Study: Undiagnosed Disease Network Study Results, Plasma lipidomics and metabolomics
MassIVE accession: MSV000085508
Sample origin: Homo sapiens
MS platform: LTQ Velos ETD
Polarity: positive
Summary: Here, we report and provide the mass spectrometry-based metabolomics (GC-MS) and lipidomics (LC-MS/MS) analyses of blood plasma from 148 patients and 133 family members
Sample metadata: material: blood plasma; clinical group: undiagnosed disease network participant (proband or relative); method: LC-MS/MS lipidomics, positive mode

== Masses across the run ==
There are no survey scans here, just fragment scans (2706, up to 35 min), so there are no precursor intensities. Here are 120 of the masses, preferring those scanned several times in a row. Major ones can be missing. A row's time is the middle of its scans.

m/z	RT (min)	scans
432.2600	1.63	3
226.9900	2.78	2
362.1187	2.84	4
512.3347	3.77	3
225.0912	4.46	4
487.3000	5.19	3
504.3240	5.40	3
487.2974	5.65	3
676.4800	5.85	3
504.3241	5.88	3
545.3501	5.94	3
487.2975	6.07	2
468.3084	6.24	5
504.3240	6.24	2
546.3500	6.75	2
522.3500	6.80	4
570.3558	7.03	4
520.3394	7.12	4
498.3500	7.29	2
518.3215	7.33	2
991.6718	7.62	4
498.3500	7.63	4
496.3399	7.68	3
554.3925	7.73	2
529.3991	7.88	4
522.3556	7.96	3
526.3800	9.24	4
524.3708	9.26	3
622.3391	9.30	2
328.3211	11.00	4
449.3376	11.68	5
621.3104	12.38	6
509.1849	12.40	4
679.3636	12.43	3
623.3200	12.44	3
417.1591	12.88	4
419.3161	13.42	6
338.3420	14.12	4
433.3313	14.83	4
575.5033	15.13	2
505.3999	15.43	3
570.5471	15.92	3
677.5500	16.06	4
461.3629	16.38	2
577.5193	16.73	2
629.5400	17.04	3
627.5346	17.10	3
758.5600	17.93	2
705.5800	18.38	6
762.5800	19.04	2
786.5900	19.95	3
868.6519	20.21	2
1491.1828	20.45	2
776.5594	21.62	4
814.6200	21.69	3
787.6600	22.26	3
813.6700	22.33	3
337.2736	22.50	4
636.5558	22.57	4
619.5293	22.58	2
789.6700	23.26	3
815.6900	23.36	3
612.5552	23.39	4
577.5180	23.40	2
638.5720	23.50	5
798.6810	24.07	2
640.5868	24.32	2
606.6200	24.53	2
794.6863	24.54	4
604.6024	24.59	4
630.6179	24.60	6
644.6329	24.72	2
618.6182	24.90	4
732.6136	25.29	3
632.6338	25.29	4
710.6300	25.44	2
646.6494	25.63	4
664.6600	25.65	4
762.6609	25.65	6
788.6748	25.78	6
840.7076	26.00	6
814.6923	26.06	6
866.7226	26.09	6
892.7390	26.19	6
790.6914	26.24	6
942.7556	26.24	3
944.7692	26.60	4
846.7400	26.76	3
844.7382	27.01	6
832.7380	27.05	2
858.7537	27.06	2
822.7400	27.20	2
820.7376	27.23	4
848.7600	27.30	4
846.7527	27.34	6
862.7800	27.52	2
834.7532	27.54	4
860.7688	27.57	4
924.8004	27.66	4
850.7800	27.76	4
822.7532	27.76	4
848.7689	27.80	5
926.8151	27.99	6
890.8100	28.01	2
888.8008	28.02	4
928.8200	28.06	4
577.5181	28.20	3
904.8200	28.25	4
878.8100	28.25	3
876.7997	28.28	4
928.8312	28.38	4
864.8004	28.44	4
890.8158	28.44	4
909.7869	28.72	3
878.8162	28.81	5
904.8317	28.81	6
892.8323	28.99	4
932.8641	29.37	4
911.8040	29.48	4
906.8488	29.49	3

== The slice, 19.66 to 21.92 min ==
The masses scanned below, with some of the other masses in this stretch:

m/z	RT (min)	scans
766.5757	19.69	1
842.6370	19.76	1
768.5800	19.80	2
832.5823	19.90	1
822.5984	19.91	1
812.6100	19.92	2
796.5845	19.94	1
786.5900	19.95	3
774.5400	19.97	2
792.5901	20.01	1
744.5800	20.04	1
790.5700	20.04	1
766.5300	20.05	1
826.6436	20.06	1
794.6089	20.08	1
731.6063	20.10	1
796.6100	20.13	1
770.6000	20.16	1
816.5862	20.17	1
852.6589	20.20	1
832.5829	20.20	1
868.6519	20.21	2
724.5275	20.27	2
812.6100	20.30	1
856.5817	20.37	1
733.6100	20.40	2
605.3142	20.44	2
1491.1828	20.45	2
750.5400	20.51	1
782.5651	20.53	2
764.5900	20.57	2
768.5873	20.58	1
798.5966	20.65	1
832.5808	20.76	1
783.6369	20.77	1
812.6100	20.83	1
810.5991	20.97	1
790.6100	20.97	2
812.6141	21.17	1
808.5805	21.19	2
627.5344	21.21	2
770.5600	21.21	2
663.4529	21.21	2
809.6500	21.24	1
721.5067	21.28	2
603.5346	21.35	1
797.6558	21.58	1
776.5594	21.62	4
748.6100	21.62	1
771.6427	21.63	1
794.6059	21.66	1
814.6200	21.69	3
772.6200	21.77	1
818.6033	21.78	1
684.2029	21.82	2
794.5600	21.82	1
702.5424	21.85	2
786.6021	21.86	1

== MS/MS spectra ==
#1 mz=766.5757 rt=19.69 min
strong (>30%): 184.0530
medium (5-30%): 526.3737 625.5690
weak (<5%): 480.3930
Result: Ion formula probably C44H81NO7P+. This scan alone may not settle the call.
Fragment ions:
  625.5690: C39H78O3P+

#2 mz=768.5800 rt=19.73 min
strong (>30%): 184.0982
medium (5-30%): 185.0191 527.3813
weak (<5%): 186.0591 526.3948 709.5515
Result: Ion formula probably C44H81NO7P+. The selected precursor is its M+2 isotope peak.

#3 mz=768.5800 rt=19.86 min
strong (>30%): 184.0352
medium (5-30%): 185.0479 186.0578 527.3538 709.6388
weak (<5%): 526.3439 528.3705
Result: Ion formula probably C44H81NO7P+. The selected precursor is its M+2 isotope peak.

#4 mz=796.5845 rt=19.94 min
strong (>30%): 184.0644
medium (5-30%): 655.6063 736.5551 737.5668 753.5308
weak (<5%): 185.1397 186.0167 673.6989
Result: Ion formula probably C45H83NO8P+.
Fragment ions:
  753.5308: C42H76NO8P+•

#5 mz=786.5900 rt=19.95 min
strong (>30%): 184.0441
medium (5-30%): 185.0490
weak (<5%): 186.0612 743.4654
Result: Ion formula probably C44H83NO8P+. The selected precursor is its M+2 isotope peak.

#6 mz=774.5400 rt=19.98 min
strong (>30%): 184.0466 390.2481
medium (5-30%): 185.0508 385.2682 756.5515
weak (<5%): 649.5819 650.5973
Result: Ion formula probably C45H77NO7P+. This scan alone may not settle the call.

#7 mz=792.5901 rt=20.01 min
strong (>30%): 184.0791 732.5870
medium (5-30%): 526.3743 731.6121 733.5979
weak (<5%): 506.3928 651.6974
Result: Ion formula probably C46H83NO7P+.

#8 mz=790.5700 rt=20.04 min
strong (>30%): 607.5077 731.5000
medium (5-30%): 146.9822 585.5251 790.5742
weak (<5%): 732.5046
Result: Likely formula C44H82NO7P ([M+Na]+, ion C44H82NNaO7P+).
Fragment ions:
  146.9822: C2H5NaO4P+
  585.5251: C39H69O3+
  731.5000: C41H73NaO7P+ (loss of C3H9N)
  790.5742: precursor

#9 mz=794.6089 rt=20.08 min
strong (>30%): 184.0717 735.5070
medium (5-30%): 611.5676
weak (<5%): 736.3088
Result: Ion formula probably C46H85NO7P+. This scan alone may not settle the call.

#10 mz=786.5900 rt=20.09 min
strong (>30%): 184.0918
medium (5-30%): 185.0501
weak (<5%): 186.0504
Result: Ion formula probably C44H83NO8P+. The selected precursor is its M+2 isotope peak.

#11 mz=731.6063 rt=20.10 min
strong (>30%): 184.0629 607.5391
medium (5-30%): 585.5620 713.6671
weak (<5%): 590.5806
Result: Ion formula probably C41H84N2O6P+.

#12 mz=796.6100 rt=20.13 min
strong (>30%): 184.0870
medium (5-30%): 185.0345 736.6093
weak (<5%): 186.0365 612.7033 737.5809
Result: Ion formula probably C46H85NO7P+. The selected precursor is its M+2 isotope peak.

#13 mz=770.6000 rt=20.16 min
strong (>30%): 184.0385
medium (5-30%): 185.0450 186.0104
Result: Tentatively the lipid PC 36:2 (C44H84NO8P, [M+H-H2O]+). The selected precursor is its M+2 isotope peak.

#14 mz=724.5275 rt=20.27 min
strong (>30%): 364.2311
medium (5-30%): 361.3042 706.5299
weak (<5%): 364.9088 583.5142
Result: Ion formula probably C41H75NO7P+. This scan alone may not settle the call.

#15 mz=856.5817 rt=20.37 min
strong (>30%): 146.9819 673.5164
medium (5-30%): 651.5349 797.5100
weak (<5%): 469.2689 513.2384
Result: Tentatively the lipid PC 40:6 (C48H84NO8P, [M+Na]+).
Fragment ions:
  146.9819: C2H5NaO4P+
  513.2384: C27H39NaO6P+
  797.5100: C45H75NaO8P+ (loss of C3H9N)

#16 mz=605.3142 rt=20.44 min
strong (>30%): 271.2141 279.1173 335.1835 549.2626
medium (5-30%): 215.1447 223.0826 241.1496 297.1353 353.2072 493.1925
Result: The ion is C33H51O6P2+. This scan alone may not settle the call.

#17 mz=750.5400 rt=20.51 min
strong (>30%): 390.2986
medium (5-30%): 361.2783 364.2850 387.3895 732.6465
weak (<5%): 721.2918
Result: The ion is C43H77NO7P+. This scan alone may not settle the call.

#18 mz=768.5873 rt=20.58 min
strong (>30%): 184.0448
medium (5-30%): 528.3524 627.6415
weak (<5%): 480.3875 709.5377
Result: Ion formula probably C44H83NO7P+. This scan alone may not settle the call.

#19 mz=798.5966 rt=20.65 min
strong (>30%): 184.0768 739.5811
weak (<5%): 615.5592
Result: Ion formula probably C45H85NO8P+. This scan alone may not settle the call.

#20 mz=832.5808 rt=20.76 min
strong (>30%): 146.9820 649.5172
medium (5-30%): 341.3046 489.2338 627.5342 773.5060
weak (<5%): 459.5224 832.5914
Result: Tentatively the lipid PC 38:4 (C46H84NO8P, [M+Na]+).
Fragment ions:
  146.9820: C2H5NaO4P+
  341.3046: C21H41O3+
  773.5060: C43H75NaO8P+ (loss of C3H9N)
  832.5914: precursor

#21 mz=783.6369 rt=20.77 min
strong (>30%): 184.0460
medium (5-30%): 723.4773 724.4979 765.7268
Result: Ion formula probably C45H88N2O6P+. This scan alone may not settle the call.

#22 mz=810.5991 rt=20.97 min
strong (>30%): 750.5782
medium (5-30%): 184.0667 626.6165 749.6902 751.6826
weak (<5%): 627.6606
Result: Probably PC 38:4, C46H84NO8P, as [M+H]+.
Fragment ions:
  750.5782: C44H81NO6P+ (loss of C2H4O2)

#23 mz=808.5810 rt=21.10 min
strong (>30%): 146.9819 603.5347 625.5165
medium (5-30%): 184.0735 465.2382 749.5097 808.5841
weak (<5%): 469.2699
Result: Likely formula C44H84NO8P ([M+Na]+, ion C44H84NNaO8P+).
Fragment ions:
  146.9819: C2H5NaO4P+
  465.2382: C23H39NaO6P+
  749.5097: C41H75NaO8P+ (loss of C3H9N)
  808.5841: precursor

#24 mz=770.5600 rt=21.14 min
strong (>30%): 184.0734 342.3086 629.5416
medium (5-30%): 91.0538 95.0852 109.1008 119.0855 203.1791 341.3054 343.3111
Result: Mass differences fit C2H8NO4P to 629.5416. Low-mass fragments fit 119.0855 C9H11+, 109.1008 C8H13+, 95.0852 C7H11+, 91.0538 C7H7+.

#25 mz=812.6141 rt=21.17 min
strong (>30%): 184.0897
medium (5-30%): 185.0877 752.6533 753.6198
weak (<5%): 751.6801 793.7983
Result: Ion formula probably C46H87NO8P+. This scan alone may not settle the call.

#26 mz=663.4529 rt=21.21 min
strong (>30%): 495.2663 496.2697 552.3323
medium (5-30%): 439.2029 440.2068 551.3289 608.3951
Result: Likely Tris(2,4-di-tert-butylphenyl)phosphate, CC(C)(C)c1ccc(OP(=O)(Oc2ccc(C(C)(C)C)cc2C(C)(C)C)Oc2ccc(C(C)(C)C)cc2C(C)(C)C)c(C(C)(C)C)c1 (C42H63O4P, [M+H]+).

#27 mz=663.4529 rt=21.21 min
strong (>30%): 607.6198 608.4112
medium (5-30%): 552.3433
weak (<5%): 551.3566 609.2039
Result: The ion is C42H64O4P+. This scan alone may not settle the call.

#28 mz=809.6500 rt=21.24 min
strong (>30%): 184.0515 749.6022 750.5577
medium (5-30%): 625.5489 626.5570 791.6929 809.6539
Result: Ion formula probably C47H90N2O6P+. This scan alone may not settle the call.

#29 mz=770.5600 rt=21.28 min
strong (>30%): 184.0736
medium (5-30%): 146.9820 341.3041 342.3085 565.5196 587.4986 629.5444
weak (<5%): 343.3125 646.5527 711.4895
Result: Ion formula probably C43H79NO8P+. The selected precursor is its M+2 isotope peak.

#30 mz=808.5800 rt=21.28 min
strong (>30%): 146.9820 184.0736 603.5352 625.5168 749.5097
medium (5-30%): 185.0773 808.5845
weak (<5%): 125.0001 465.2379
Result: Ion formula probably C44H84NNaO8P+. This scan alone may not settle the call.
Fragment ions:
  146.9820: C2H5NaO4P+
  749.5097: C41H75NaO8P+ (loss of C3H9N)
  808.5845: precursor

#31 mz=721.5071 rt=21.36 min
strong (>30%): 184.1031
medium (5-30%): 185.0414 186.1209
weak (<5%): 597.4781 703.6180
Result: Ion formula probably C38H73O12+. This scan alone may not settle the call. Much of the strong signal is not assigned to this ion.

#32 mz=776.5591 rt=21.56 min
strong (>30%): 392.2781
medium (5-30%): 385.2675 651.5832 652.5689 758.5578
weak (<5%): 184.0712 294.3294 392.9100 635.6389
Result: Probably PE O-40:7, C45H78NO7P, as [M+H]+. This scan alone may not settle the call.
Fragment ions:
  392.2781: C23H38NO4+
  652.5689: C43H74NO3+

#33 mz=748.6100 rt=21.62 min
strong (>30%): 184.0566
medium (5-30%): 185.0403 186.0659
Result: Ion formula probably C42H85NO7P+. The selected precursor is its M+2 isotope peak.

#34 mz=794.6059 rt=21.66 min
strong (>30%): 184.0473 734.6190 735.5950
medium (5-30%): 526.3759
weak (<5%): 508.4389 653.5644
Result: Ion formula probably C46H85NO7P+. This scan alone may not settle the call. Much of the strong signal is not assigned to this ion.

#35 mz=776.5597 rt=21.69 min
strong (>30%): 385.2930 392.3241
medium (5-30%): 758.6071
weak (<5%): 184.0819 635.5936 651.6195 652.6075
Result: Ion formula probably C45H79NO7P+. This scan alone may not settle the call.

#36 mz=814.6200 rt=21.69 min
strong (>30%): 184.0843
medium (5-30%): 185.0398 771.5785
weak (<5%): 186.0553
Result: Ion formula probably C46H87NO8P+. The selected precursor is its M+2 isotope peak.

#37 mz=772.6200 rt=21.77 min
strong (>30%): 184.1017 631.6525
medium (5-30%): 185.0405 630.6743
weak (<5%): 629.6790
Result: Ion formula probably C44H87NO7P+. This scan alone may not settle the call.

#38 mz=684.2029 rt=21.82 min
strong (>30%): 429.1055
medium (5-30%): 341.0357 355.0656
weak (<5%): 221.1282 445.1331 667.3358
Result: Reads as siloxane background ion. This scan alone may not settle the call.

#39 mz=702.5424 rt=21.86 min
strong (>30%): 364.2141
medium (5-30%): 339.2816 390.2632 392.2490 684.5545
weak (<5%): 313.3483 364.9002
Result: Ion formula probably C39H77NO7P+. This scan alone may not settle the call.

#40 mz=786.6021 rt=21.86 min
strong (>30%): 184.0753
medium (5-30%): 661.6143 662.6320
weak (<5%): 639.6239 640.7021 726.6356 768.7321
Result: Ion formula probably C44H85NO8P+.
Fragment ions:
  184.0753: C12H10NO+
  661.6143: C43H81O4+

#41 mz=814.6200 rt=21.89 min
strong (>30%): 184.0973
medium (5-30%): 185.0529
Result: Ion formula probably C44H88NNaO8P+. The selected precursor is its M+2 isotope peak.

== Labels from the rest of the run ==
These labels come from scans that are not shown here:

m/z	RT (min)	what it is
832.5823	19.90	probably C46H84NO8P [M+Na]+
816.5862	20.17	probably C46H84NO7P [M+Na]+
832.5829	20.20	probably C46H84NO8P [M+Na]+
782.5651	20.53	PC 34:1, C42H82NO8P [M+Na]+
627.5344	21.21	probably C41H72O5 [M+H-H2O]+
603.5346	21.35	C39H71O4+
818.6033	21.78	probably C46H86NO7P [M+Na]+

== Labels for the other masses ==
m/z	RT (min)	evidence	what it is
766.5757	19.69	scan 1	tentatively C44H81NO7P+
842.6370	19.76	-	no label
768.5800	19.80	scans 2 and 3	perhaps an isotope peak of C44H81NO7P+
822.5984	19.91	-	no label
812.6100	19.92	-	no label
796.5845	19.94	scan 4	tentatively C45H83NO8P+
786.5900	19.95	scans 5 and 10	perhaps an isotope peak of C44H83NO8P+
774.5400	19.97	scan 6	tentatively C45H77NO7P+
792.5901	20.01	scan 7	tentatively C46H83NO7P+
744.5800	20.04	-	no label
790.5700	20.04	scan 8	probably C44H82NO7P [M+Na]+
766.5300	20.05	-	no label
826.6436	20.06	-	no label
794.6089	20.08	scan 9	tentatively C46H85NO7P+
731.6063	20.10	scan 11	tentatively C41H84N2O6P+
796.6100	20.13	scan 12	perhaps an isotope peak of C46H85NO7P+
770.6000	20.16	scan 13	perhaps an isotope peak of C44H83NO7P+
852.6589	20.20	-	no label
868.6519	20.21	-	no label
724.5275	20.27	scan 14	tentatively C41H75NO7P+
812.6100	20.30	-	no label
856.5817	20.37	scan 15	tentatively PC 40:6, C48H84NO8P [M+Na]+
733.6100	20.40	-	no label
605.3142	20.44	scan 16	probably C33H51O6P2+
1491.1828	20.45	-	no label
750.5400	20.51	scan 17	probably C43H77NO7P+
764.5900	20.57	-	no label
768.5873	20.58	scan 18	tentatively C44H83NO7P+
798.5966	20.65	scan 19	tentatively C45H85NO8P+
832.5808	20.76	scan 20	tentatively PC 38:4, C46H84NO8P [M+Na]+
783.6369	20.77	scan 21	tentatively C45H88N2O6P+
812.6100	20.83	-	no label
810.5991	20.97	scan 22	likely PC 38:4, C46H84NO8P [M+H]+
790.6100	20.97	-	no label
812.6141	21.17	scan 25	tentatively C46H87NO8P+
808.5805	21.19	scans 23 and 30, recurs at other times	probably C44H84NO8P [M+Na]+ (perhaps background, or a peak's tail)
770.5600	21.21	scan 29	perhaps an isotope peak of C43H79NO8P+
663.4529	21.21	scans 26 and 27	likely Tris(2,4-di-tert-butylphenyl)phosphate, C42H63O4P [M+H]+, usually a lab contaminant
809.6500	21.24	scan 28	tentatively C47H90N2O6P+
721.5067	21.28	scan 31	tentatively C38H73O12+ (the spectrum may be mixed)
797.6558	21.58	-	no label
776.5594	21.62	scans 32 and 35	likely PE O-40:7, C45H78NO7P [M+H]+
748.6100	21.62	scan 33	perhaps an isotope peak of C42H85NO7P+
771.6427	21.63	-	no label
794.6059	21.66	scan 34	tentatively C46H85NO7P+ (the spectrum may be mixed)
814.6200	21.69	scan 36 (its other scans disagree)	perhaps an isotope peak of C46H87NO8P+
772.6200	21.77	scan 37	tentatively C44H87NO7P+
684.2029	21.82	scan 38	probably a siloxane background ion
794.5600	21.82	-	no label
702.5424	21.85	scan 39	tentatively C39H77NO7P+
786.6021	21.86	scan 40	tentatively C44H85NO8P+